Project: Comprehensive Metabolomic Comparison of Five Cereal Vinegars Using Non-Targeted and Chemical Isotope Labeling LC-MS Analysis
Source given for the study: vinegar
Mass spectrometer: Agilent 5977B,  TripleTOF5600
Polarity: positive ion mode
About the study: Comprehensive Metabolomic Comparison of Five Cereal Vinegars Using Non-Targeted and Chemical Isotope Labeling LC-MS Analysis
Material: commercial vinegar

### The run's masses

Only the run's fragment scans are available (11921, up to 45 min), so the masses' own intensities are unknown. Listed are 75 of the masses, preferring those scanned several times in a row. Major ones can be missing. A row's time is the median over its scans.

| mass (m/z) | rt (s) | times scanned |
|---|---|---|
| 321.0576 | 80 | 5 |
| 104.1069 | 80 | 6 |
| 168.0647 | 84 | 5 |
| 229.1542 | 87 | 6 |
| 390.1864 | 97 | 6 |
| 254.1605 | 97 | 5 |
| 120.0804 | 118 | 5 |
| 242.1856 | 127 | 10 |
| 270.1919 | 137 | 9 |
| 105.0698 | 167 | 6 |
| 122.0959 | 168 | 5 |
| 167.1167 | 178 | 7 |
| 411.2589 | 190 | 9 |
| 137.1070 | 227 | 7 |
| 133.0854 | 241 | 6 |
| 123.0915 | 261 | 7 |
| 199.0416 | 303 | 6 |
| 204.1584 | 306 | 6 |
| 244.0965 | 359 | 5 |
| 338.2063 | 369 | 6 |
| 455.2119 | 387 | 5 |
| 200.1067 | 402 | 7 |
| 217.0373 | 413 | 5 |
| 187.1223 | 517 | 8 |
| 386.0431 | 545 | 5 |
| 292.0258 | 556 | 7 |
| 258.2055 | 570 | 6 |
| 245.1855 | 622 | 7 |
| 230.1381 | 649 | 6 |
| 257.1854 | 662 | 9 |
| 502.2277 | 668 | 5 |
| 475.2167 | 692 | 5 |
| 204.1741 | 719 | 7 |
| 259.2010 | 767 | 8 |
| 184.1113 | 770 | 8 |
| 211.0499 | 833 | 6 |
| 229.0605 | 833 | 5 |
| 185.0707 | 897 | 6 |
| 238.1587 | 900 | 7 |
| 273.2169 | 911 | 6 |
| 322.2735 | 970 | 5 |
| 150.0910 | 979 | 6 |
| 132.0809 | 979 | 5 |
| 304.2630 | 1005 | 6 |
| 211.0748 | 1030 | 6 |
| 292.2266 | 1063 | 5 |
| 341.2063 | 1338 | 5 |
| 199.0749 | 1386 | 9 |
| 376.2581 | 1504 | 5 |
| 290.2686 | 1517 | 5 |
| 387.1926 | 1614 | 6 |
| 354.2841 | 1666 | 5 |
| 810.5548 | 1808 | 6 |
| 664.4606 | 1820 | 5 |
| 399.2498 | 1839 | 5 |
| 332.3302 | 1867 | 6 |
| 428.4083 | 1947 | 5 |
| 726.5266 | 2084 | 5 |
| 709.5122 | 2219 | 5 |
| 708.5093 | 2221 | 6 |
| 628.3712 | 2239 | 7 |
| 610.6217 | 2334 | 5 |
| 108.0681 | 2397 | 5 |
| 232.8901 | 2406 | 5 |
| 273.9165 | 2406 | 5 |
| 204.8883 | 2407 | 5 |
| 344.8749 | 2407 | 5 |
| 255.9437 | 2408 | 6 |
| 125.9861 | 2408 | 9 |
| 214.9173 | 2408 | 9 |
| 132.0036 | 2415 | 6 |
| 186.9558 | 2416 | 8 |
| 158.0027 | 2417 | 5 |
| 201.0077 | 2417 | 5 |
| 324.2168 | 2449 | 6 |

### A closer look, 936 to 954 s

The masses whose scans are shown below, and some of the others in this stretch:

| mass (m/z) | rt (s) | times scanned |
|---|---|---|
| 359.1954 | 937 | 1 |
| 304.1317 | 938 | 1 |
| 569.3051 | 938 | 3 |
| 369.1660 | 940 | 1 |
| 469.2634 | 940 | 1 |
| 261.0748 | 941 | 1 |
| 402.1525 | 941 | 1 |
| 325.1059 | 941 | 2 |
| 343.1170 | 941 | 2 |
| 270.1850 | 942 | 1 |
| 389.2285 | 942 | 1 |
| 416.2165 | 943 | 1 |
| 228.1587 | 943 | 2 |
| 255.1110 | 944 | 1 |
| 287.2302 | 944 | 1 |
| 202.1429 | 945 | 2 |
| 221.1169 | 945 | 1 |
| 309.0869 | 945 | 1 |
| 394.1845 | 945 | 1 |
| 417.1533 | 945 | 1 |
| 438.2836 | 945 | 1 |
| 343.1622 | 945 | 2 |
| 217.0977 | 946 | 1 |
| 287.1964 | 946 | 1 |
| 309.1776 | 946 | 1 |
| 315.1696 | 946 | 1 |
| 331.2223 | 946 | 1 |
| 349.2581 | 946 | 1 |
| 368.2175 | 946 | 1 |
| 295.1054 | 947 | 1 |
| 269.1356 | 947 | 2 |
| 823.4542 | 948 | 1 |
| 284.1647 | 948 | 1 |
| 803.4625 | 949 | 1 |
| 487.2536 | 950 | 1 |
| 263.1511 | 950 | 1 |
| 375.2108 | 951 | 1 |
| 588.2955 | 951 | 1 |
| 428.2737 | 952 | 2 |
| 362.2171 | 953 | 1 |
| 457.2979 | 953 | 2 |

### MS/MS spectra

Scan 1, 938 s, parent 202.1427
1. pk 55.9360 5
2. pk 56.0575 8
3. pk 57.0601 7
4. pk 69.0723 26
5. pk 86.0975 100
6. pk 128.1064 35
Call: C10H20NO3+; most likely C10H19NO3 as [M+H]+. No structure assigned. Confidence 0.86.
Ranked candidates for C10H19NO3 [M+H]+:
  3-methyl-2-(2-methylpropanoylamino)pentanoic acid, CCC(C)C(NC(=O)C(C)C)C(=O)O: 0.16
  ethyl (2S,3S)-2-acetamido-3-methylpentanoate, CCOC(=O)C(NC(C)=O)C(C)CC: 0.05
  ethyl (2S)-2-acetamido-4-methylpentanoate, CCOC(=O)C(CC(C)C)NC(C)=O: 0.04
  other: 0.75
Peak formulas, by exact mass:
  128.1064: C7H14NO+ (C3H6O2 lost)
  86.0975: C5H12N+

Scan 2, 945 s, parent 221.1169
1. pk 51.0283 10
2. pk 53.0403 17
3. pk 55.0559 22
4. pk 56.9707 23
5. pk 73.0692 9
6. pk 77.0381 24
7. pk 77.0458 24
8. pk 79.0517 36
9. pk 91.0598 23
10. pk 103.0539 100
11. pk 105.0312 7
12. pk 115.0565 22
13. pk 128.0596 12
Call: C13H17O3+; most likely C13H16O3 as [M+H]+. No structure assigned. Some main peaks are unassigned, so the spectrum may be mixed.

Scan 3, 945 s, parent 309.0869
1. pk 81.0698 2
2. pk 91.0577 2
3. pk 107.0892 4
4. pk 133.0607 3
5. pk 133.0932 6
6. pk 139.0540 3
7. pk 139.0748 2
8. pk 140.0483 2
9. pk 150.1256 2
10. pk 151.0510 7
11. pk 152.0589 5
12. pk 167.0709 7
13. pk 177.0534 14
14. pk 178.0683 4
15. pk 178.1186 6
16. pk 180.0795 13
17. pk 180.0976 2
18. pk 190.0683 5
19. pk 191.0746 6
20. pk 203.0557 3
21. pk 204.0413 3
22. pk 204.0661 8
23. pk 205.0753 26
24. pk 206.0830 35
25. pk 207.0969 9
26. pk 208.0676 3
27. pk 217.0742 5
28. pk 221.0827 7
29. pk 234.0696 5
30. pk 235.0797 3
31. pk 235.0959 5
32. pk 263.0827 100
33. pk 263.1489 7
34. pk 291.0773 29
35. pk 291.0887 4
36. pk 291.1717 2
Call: C17H13N2O4+; most likely C17H12N2O4 as [M+H]+. No structure assigned. Confidence 0.92.
Ranked candidates for C17H12N2O4 [M+H]+:
  Flazin, O=C(O)c1cc2c([nH]c3ccccc32)c(-c2ccc(CO)o2)n1: 0.52
  O=C1c2ncccc2-c2[nH]c(=O)c3cc(CO)c(CO)cc3c21: 0.03
  other: 0.45
Peak formulas, by exact mass:
  291.0773: C17H11N2O3+ (H2O lost)
  263.0827: C16H11N2O2+ (CH2O2 lost)
  206.0830: C14H10N2+•
  205.0753: C14H9N2+
  204.0661: C11H10NO3+
  151.0510: C7H7N2O2+

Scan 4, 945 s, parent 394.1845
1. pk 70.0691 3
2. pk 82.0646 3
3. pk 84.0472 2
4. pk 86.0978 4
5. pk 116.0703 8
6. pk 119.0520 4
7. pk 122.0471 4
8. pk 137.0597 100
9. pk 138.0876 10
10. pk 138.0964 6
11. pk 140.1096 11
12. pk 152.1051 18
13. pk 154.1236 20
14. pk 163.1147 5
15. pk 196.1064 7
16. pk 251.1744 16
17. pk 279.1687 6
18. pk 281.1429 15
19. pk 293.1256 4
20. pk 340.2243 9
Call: Ion formula probably C20H28NO7+. Confidence 0.57.
Peak formulas, by exact mass:
  281.1429: C18H19NO2+•
  154.1236: C9H16NO+
  137.0597: C8H9O2+

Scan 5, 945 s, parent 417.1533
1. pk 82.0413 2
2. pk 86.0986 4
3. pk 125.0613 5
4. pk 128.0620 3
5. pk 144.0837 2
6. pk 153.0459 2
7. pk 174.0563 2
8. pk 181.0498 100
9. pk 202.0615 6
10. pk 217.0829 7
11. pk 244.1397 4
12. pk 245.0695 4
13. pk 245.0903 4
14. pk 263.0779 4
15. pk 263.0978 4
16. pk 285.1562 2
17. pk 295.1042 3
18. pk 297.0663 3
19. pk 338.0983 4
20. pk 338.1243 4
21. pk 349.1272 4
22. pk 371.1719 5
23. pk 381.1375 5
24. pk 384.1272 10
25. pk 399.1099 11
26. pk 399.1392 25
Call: Ion formula probably C22H25O8+. Confidence 0.63.
Peak formulas, by exact mass:
  349.1272: C18H21O7+ (C4H4O lost)
  181.0498: C9H9O4+

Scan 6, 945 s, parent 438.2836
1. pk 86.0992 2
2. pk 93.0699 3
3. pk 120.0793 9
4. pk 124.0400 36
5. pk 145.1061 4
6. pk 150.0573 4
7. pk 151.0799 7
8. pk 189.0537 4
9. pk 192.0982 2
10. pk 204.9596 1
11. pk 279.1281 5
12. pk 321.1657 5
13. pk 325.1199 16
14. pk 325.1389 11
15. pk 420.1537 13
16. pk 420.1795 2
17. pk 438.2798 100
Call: By mass alone: 124.0400 C6H6NO2+, 93.0699 C7H9+.

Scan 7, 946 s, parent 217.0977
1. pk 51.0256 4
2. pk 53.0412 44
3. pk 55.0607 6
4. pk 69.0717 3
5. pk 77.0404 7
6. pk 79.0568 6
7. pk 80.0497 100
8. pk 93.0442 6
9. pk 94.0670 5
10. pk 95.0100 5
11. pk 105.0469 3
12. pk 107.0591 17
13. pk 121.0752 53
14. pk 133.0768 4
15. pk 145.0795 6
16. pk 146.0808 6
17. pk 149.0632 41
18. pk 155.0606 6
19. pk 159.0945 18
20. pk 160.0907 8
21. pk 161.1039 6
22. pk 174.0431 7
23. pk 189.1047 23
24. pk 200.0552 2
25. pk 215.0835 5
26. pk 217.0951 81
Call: Losses from the precursor: CO to 189.1047. By mass alone: 93.0442 C5H5N2+, 80.0497 C5H6N+.

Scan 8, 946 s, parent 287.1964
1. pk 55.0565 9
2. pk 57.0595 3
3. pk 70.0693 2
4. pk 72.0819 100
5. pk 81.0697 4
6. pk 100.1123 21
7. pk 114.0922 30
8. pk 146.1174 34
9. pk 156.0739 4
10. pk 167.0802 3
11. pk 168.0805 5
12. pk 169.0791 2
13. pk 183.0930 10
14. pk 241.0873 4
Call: C14H27N2O4+; most likely C14H26N2O4 as [M+H]+. No structure assigned. Confidence 0.83. Likely class: Carboxylic acids and derivatives.
Peak formulas, by exact mass:
  146.1174: C7H16NO2+
  114.0922: C6H12NO+
  100.1123: C6H14N+
  72.0819: C4H10N+

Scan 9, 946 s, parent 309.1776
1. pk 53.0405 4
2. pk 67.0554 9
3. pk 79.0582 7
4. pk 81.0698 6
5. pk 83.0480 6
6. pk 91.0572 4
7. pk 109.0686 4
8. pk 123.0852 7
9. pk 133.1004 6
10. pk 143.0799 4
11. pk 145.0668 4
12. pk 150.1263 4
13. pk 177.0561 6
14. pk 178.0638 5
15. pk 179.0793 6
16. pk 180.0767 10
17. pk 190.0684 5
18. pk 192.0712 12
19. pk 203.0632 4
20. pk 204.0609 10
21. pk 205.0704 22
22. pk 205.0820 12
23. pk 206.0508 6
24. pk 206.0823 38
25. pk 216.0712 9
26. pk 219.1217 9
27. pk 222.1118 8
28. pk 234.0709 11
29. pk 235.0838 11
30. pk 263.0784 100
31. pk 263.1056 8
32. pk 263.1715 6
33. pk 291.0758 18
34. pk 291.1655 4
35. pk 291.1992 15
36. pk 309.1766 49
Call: Ion formula probably C14H26N2NaO4+. Another ion of the same compound would help confirm this. Some main peaks are unassigned, so the spectrum may be mixed.

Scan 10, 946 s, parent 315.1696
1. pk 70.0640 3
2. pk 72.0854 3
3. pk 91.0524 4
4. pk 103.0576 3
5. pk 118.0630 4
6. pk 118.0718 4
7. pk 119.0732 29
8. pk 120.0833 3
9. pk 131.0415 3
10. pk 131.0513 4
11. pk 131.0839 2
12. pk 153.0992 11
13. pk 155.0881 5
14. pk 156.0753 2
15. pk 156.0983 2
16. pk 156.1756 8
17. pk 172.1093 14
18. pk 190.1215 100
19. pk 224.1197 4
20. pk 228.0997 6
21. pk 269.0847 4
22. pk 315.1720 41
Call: By mass alone: 156.1756 C10H22N+. Formula candidates: C18H23N2O3+, score 0.48.

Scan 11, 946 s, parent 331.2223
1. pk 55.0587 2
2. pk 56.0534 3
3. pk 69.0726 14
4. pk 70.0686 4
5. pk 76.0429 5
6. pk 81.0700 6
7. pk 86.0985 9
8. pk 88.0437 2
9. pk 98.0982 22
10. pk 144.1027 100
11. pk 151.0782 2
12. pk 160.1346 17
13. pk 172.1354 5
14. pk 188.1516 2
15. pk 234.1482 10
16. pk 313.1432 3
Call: By mass alone: 144.1027 C7H14NO2+, 81.0700 C6H9+.

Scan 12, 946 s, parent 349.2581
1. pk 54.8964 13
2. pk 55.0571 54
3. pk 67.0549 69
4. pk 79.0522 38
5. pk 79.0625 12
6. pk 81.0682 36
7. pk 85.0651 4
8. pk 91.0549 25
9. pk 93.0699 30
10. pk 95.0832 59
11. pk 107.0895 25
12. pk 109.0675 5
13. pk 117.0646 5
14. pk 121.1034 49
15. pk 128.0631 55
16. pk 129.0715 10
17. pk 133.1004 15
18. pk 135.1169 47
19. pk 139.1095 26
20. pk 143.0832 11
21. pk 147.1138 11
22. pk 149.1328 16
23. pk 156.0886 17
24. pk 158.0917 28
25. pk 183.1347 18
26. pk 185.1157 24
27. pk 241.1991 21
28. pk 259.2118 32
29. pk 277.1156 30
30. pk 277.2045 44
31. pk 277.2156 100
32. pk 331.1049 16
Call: Ion formula probably C18H37O6+. The call may need more than this one scan.

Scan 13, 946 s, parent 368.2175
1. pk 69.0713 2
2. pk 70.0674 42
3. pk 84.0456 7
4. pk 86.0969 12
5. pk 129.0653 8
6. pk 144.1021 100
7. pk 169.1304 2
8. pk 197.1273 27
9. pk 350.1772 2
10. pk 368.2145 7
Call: C18H30N3O5+; most likely C18H29N3O5 as [M+H]+. No structure assigned. Confidence 0.91.
Ranked candidates for C18H29N3O5 [M+H]+:
  CCOC(=O)C1CCCN1C(=O)C(NC(=O)C1CCC(=O)N1)C(C)CC (in silico): 0.10
  other: 0.90
Peak formulas, by exact mass:
  368.2145: precursor
  197.1273: C10H17N2O2+
  144.1021: C7H14NO2+
  129.0653: C5H9N2O2+
  86.0969: C5H12N+
  84.0456: C4H6NO+

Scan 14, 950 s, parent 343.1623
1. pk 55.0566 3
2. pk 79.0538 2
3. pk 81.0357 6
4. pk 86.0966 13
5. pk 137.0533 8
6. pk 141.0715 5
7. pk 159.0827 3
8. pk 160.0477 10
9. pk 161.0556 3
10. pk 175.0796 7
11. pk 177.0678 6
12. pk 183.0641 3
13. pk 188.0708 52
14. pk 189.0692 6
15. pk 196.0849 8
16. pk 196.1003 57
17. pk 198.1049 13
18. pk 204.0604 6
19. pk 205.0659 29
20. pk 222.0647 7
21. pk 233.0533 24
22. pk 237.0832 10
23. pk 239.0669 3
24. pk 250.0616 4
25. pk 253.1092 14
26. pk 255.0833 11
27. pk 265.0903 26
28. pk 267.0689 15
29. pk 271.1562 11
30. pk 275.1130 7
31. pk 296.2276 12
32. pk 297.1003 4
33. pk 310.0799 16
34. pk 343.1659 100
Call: Ion formula probably C19H23N2O4+. Possibly formed in the source.

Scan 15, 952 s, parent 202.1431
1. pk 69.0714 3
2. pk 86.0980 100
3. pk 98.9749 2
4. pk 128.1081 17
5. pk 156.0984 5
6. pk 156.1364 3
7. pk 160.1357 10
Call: Ion formula probably C10H20NO3+. The call may need more than this one scan. Some main peaks are unassigned, so the spectrum may be mixed.

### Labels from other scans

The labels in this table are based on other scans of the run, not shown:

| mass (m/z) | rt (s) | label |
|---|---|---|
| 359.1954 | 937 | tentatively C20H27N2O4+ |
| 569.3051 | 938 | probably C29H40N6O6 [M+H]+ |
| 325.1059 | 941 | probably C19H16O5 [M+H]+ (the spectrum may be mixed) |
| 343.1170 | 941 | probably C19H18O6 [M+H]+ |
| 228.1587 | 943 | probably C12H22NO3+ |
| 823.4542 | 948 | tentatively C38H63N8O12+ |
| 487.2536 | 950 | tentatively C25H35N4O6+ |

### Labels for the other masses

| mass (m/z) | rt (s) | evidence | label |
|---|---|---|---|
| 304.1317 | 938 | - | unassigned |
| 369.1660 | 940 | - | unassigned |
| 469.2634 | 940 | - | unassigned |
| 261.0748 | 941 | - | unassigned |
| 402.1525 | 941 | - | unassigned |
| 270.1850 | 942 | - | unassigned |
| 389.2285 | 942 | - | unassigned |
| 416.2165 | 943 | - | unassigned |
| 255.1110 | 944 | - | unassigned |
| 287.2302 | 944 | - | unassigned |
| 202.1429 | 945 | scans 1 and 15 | probably C10H19NO3 [M+H]+ |
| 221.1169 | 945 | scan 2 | probably C13H16O3 [M+H]+ (the spectrum may be mixed) |
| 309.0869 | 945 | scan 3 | probably C17H12N2O4 [M+H]+ |
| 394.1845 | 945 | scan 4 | tentatively C20H28NO7+ |
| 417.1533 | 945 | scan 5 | tentatively C22H25O8+ |
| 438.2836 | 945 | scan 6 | unassigned |
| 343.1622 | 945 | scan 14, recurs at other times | tentatively C19H23N2O4+ (perhaps background, or a peak's tail) |
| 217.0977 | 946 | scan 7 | unassigned |
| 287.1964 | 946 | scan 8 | probably C14H26N2O4 [M+H]+ |
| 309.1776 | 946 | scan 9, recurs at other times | tentatively C14H26N2NaO4+ (the spectrum may be mixed) (perhaps background, or a peak's tail) |
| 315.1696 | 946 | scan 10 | unassigned |
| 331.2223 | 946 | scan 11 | unassigned |
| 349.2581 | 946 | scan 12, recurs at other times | tentatively C18H37O6+ (perhaps background, or a peak's tail) |
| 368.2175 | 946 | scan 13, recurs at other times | probably C18H29N3O5 [M+H]+ (perhaps background, or a peak's tail) |
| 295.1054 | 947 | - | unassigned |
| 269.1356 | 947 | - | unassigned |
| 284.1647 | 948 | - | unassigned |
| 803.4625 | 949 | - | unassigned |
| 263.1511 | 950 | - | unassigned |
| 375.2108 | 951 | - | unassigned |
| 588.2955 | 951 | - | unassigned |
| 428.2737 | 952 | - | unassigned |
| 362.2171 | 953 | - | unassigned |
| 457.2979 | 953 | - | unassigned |